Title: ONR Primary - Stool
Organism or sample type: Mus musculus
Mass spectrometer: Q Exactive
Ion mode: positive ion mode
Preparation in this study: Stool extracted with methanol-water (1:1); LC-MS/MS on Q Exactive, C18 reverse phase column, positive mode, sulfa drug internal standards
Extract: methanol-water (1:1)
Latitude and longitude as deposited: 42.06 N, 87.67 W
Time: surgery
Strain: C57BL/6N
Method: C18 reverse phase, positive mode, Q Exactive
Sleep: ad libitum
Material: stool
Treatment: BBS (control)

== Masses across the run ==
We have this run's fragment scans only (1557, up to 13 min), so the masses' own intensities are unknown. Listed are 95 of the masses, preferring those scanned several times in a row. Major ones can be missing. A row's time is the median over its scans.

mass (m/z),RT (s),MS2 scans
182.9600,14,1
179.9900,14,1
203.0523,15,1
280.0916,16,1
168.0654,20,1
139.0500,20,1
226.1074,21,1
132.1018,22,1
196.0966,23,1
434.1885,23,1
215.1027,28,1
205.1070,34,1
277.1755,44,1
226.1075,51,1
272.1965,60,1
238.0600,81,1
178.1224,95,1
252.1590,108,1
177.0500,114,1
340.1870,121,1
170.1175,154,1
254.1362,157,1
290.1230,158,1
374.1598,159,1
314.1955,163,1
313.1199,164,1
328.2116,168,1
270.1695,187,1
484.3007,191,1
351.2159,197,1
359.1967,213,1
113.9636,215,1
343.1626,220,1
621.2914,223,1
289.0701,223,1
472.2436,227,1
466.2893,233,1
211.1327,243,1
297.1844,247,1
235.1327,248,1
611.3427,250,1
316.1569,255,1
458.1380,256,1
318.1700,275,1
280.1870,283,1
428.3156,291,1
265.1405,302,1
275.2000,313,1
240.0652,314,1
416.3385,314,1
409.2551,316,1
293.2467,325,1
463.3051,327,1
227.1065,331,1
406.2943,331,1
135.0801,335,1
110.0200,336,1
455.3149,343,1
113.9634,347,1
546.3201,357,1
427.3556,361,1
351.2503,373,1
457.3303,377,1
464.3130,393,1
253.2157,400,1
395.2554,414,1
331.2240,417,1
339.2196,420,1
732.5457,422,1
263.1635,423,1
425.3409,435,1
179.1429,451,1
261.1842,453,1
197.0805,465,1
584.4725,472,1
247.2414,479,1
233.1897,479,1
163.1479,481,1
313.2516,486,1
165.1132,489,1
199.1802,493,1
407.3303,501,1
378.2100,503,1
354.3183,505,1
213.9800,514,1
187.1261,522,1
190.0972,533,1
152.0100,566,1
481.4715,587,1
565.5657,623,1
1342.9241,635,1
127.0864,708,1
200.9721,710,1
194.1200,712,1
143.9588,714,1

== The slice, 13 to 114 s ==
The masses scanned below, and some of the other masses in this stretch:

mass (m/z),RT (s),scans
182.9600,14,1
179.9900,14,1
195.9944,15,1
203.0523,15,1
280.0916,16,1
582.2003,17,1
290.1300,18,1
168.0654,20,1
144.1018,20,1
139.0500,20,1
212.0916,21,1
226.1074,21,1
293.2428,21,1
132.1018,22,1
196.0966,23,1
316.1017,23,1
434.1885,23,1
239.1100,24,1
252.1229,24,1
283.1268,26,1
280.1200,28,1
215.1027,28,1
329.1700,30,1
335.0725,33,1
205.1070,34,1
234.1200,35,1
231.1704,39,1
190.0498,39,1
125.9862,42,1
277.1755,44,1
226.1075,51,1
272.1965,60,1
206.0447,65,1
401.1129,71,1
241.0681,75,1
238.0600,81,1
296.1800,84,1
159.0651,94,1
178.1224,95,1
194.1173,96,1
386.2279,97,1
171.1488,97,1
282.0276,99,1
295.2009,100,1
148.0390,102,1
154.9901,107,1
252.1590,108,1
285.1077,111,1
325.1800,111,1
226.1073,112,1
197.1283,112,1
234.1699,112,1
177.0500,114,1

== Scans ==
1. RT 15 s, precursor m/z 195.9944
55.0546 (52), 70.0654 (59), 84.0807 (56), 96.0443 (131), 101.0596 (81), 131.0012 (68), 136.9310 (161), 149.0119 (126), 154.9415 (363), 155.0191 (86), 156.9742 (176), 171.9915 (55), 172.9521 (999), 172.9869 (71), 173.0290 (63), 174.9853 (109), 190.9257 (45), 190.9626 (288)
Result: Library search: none. Formula: undetermined.

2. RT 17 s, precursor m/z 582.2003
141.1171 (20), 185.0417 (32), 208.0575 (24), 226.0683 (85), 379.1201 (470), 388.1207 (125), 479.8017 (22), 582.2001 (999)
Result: C21H37NNaO16+; most likely C21H37NO16 as [M+Na]+. No structure assigned. Class: Organooxygen compounds.
Peak formulas, by exact mass: 185.0417 C6H10NaO5+; 208.0575 C8H11NNaO4+; 226.0683 C8H13NNaO5+; 379.1201 C13H24NaO11+; 388.1207 C14H23NNaO10+; 582.2001 C21H37NNaO16+ precursor

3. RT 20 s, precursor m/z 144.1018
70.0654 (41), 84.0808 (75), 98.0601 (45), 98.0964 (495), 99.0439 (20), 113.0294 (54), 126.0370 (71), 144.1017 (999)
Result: Composition C7H14NO2+; not identified further.
Peak formulas, by exact mass: 70.0654 C4H8N+ (loss of C3H6O2); 84.0808 C5H10N+ (loss of C2H4O2); 98.0601 C5H8NO+ (loss of C2H6O); 98.0964 C6H12N+ (loss of CH2O2); 99.0439 C5H7O2+ (loss of C2H7N); 144.1017 C7H14NO2+ precursor

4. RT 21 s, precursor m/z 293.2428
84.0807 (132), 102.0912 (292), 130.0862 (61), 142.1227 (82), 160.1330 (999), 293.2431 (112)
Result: Edetol, CC(O)CN(CCN(CC(C)O)CC(C)O)CC(C)O; C14H32N2O4, [M+H]+. No standard was run. Class: Organonitrogen compounds.
Ranked candidates for C14H32N2O4 [M+H]+: Edetol, CC(O)CN(CCN(CC(C)O)CC(C)O)CC(C)O: 0.91; none of these: 0.09
Peak formulas, by exact mass: 84.0807 C5H10N+; 102.0912 C5H12NO+; 130.0862 C6H12NO2+; 142.1227 C8H16NO+; 160.1330 C8H18NO2+; 293.2431 C14H33N2O4+ precursor

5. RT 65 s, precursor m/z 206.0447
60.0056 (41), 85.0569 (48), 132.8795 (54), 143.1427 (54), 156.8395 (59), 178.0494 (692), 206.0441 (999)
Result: C10H8NO4+; most likely C10H7NO4 as [M+H]+. No structure assigned.
Ranked candidates for C10H7NO4 [M+H]+: xanthurenic acid, O=C(O)c1cc(O)c2cccc(O)c2n1: 0.49; 8,9-dihydro-7H-furo[3,4-g]indolizine-1,3,5-trione, O=C1OC(=O)c2c1cc(=O)n1c2CCC1: 0.04; none of these: 0.47
Peak formulas, by exact mass: 178.0494 C9H8NO3+ (loss of CO); 206.0441 C10H8NO4+ precursor

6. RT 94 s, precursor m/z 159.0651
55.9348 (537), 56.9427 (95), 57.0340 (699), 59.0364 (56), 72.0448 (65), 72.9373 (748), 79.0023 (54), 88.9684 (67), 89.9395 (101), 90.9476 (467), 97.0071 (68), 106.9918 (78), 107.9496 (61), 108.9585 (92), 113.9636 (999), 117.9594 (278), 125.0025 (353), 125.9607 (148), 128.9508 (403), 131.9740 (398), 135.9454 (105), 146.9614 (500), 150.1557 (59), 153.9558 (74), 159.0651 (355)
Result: Tentative composition C7H11O4+. A better scan would help confirm this. Much of the strong signal is not assigned to this ion.

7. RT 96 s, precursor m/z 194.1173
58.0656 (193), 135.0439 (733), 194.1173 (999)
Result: C11H16NO2+; most likely C11H16NO2 as [M]+. No structure assigned.
Ranked candidates for C11H16NO2 [M]+: (4-carboxyphenyl)methyl-trimethylazanium, C[N+](C)(C)Cc1ccc(C(=O)O)cc1: 0.50; (3-carboxyphenyl)methyl-trimethylazanium, C[N+](C)(C)Cc1cccc(C(=O)O)c1: 0.06; none of these: 0.44
Peak formulas, by exact mass: 58.0656 C3H8N+; 135.0439 C8H7O2+ (loss of C3H9N); 194.1173 C11H16NO2+ precursor

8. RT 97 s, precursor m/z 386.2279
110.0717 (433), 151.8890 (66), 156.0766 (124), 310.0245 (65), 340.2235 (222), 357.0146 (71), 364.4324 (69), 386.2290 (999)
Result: Tentative composition C18H32N3O6+.
Peak formulas, by exact mass: 110.0717 C5H8N3+; 156.0766 C6H10N3O2+; 340.2235 C17H30N3O4+ (loss of CH2O2); 386.2290 C18H32N3O6+ precursor

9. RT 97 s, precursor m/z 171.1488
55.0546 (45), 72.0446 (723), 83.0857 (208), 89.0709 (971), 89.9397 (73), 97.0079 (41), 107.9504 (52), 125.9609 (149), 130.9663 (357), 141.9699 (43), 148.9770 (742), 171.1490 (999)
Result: [M+H]+ of C9H18N2O; best candidate, uncertain: 3-Cyclohexyl-1,1-dimethylurea, CN(C)C(=O)NC1CCCCC1.
Ranked candidates for C9H18N2O [M+H]+: 3-Cyclohexyl-1,1-dimethylurea, CN(C)C(=O)NC1CCCCC1: 0.59; none of these: 0.41
Peak formulas, by exact mass: 55.0546 C4H7+; 72.0446 C3H6NO+ (loss of C6H13N); 83.0857 C6H11+ (loss of C3H8N2O); 89.0709 C3H9N2O+ (loss of C6H10); 171.1490 C9H19N2O+ precursor

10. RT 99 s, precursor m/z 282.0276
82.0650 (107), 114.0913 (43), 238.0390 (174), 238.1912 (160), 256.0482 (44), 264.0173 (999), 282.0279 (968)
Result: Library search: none. Formula: undetermined. Precursor loses H2O to 264.0173, CO2 to 238.0390. By mass alone: 82.0650 C5H8N+.

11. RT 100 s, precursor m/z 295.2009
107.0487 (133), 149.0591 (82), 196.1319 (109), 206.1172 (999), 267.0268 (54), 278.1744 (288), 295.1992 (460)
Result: Composition C16H27N2O3+; not identified further. A better scan would help confirm this.
Peak formulas, by exact mass: 107.0487 C7H7O+; 149.0591 C9H9O2+; 206.1172 C12H16NO2+ (loss of C4H11NO); 278.1744 C16H24NO3+ (loss of NH3); 295.1992 C16H27N2O3+ precursor

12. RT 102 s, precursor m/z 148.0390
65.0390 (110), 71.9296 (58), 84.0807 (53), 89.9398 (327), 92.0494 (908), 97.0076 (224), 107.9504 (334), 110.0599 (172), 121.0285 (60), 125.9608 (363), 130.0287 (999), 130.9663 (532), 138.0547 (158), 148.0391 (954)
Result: Composition C8H6NO2+; not identified further.

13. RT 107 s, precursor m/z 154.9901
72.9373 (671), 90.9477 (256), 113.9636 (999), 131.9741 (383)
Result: Reads as inorganic or metal-containing ion.

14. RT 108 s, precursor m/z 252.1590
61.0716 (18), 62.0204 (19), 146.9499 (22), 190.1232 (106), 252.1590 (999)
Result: C14H22NO3+; most likely C14H21NO3 as [M+H]+. No structure assigned.
Peak formulas, by exact mass: 190.1232 C12H16NO+ (loss of C2H6O2); 252.1590 C14H22NO3+ precursor

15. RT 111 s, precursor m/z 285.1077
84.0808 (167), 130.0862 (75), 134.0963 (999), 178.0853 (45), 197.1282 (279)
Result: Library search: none. Formula candidates: C12H17N2O6+, score 0.81. The first would be C12H16N2O6 as [M+H]+. Under C12H17N2O6+: peaks explained: 197.1282 C10H17N2O2+, 178.0853 C10H12NO2+, 134.0963 C9H12N+, 130.0862 C6H12NO2+, 84.0808 C5H10N+.

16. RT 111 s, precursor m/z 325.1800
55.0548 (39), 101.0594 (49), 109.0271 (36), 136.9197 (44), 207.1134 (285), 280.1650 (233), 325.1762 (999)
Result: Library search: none. Formula: undetermined. By mass alone: 101.0594 C5H9O2+, 55.0548 C4H7+.

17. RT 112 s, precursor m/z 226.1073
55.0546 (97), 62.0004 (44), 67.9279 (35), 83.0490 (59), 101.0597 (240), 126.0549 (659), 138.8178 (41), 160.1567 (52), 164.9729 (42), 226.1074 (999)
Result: Tentative composition C11H16NO4+.
Ranked candidates for C11H15NO4 [M+H]+: 5-(3-hydroxy-2-methyl-4-oxo-1-pyridinyl)pentanoic acid, Cc1c(O)c(=O)ccn1CCCCC(=O)O: 0.35; none of these: 0.65
Peak formulas, by exact mass: 55.0546 C4H7+; 83.0490 C5H7O+; 101.0597 C5H9O2+; 126.0549 C6H8NO2+; 226.1074 C11H16NO4+ precursor

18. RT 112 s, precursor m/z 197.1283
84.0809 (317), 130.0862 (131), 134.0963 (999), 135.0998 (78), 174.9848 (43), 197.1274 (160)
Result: Likely alpha-Amino-1H-pyrrole-1-hexanoic acid, NC(CCCCn1cccc1)C(=O)O (C10H16N2O2, [M+H]+).
Ranked candidates for C10H16N2O2 [M+H]+: alpha-Amino-1H-pyrrole-1-hexanoic acid, NC(CCCCn1cccc1)C(=O)O: 0.72; none of these: 0.28
Peak formulas, by exact mass: 84.0809 C5H10N+; 130.0862 C6H12NO2+ (loss of C4H5N); 134.0963 C9H12N+ (loss of CH5NO2); 197.1274 C10H17N2O2+ precursor

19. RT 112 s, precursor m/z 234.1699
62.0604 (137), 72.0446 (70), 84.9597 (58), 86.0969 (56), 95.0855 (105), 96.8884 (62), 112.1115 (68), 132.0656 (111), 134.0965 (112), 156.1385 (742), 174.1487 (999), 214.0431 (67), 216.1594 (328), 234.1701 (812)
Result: C11H24NO4+; most likely C11H23NO4 as [M+H]+. No structure assigned.
Ranked candidates for C11H23NO4 [M+H]+: CCCCCC(O)C(CC(=O)O)NCCO (in silico): 0.10; none of these: 0.90
Peak formulas, by exact mass: 62.0604 C2H8NO+; 72.0446 C3H6NO+; 86.0969 C5H12N+; 95.0855 C7H11+; 112.1115 C7H14N+; 132.0656 C5H10NO3+; 134.0965 C9H12N+; 156.1385 C9H18NO+ (loss of C2H6O3); 174.1487 C9H20NO2+ (loss of C2H4O2); 216.1594 C11H22NO3+ (loss of H2O); 234.1701 C11H24NO4+ precursor

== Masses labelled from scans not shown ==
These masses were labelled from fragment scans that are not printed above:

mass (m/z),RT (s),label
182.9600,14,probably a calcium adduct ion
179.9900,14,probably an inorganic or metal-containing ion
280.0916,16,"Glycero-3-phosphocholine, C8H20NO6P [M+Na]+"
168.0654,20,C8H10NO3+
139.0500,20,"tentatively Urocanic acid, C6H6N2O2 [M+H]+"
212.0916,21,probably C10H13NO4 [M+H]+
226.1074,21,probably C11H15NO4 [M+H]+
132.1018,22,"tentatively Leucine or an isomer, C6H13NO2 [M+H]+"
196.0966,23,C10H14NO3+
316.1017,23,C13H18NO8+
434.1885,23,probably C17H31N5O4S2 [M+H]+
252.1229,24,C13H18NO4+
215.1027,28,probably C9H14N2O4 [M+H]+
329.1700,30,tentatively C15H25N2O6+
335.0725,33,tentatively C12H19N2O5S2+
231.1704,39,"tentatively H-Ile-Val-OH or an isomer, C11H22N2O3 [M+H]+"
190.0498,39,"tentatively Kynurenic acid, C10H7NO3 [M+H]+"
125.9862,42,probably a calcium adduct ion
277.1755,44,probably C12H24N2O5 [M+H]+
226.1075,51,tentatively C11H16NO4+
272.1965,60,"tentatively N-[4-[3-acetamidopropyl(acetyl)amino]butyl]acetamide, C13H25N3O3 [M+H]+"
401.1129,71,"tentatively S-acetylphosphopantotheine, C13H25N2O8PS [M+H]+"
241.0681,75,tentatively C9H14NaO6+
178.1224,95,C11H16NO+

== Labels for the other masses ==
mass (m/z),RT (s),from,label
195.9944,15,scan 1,unknown
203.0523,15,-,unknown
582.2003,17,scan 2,probably C21H37NO16 [M+Na]+
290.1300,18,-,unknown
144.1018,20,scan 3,C7H14NO2+
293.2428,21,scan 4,"Edetol, C14H32N2O4 [M+H]+, usually a lab contaminant"
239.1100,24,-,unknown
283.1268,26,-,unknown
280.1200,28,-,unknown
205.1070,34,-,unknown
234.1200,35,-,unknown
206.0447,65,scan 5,probably C10H7NO4 [M+H]+
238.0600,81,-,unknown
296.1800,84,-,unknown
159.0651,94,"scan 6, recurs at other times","tentatively C7H11O4+ (the spectrum may be mixed) (perhaps background, or a peak's tail)"
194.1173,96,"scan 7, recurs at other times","probably C11H16NO2 [M]+ (perhaps background, or a peak's tail)"
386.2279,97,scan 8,tentatively C18H32N3O6+
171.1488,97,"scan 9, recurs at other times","tentatively 3-Cyclohexyl-1,1-dimethylurea, C9H18N2O [M+H]+ (perhaps background, or a peak's tail)"
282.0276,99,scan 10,unknown
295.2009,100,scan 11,probably C16H27N2O3+
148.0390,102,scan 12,probably C8H6NO2+
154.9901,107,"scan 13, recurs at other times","probably an inorganic or metal-containing ion (perhaps background, or a peak's tail)"
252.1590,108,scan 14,probably C14H21NO3 [M+H]+
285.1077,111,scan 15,unknown
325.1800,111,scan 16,unknown
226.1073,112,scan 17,tentatively C11H16NO4+
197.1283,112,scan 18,"likely alpha-Amino-1H-pyrrole-1-hexanoic acid, C10H16N2O2 [M+H]+"
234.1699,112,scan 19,probably C11H23NO4 [M+H]+
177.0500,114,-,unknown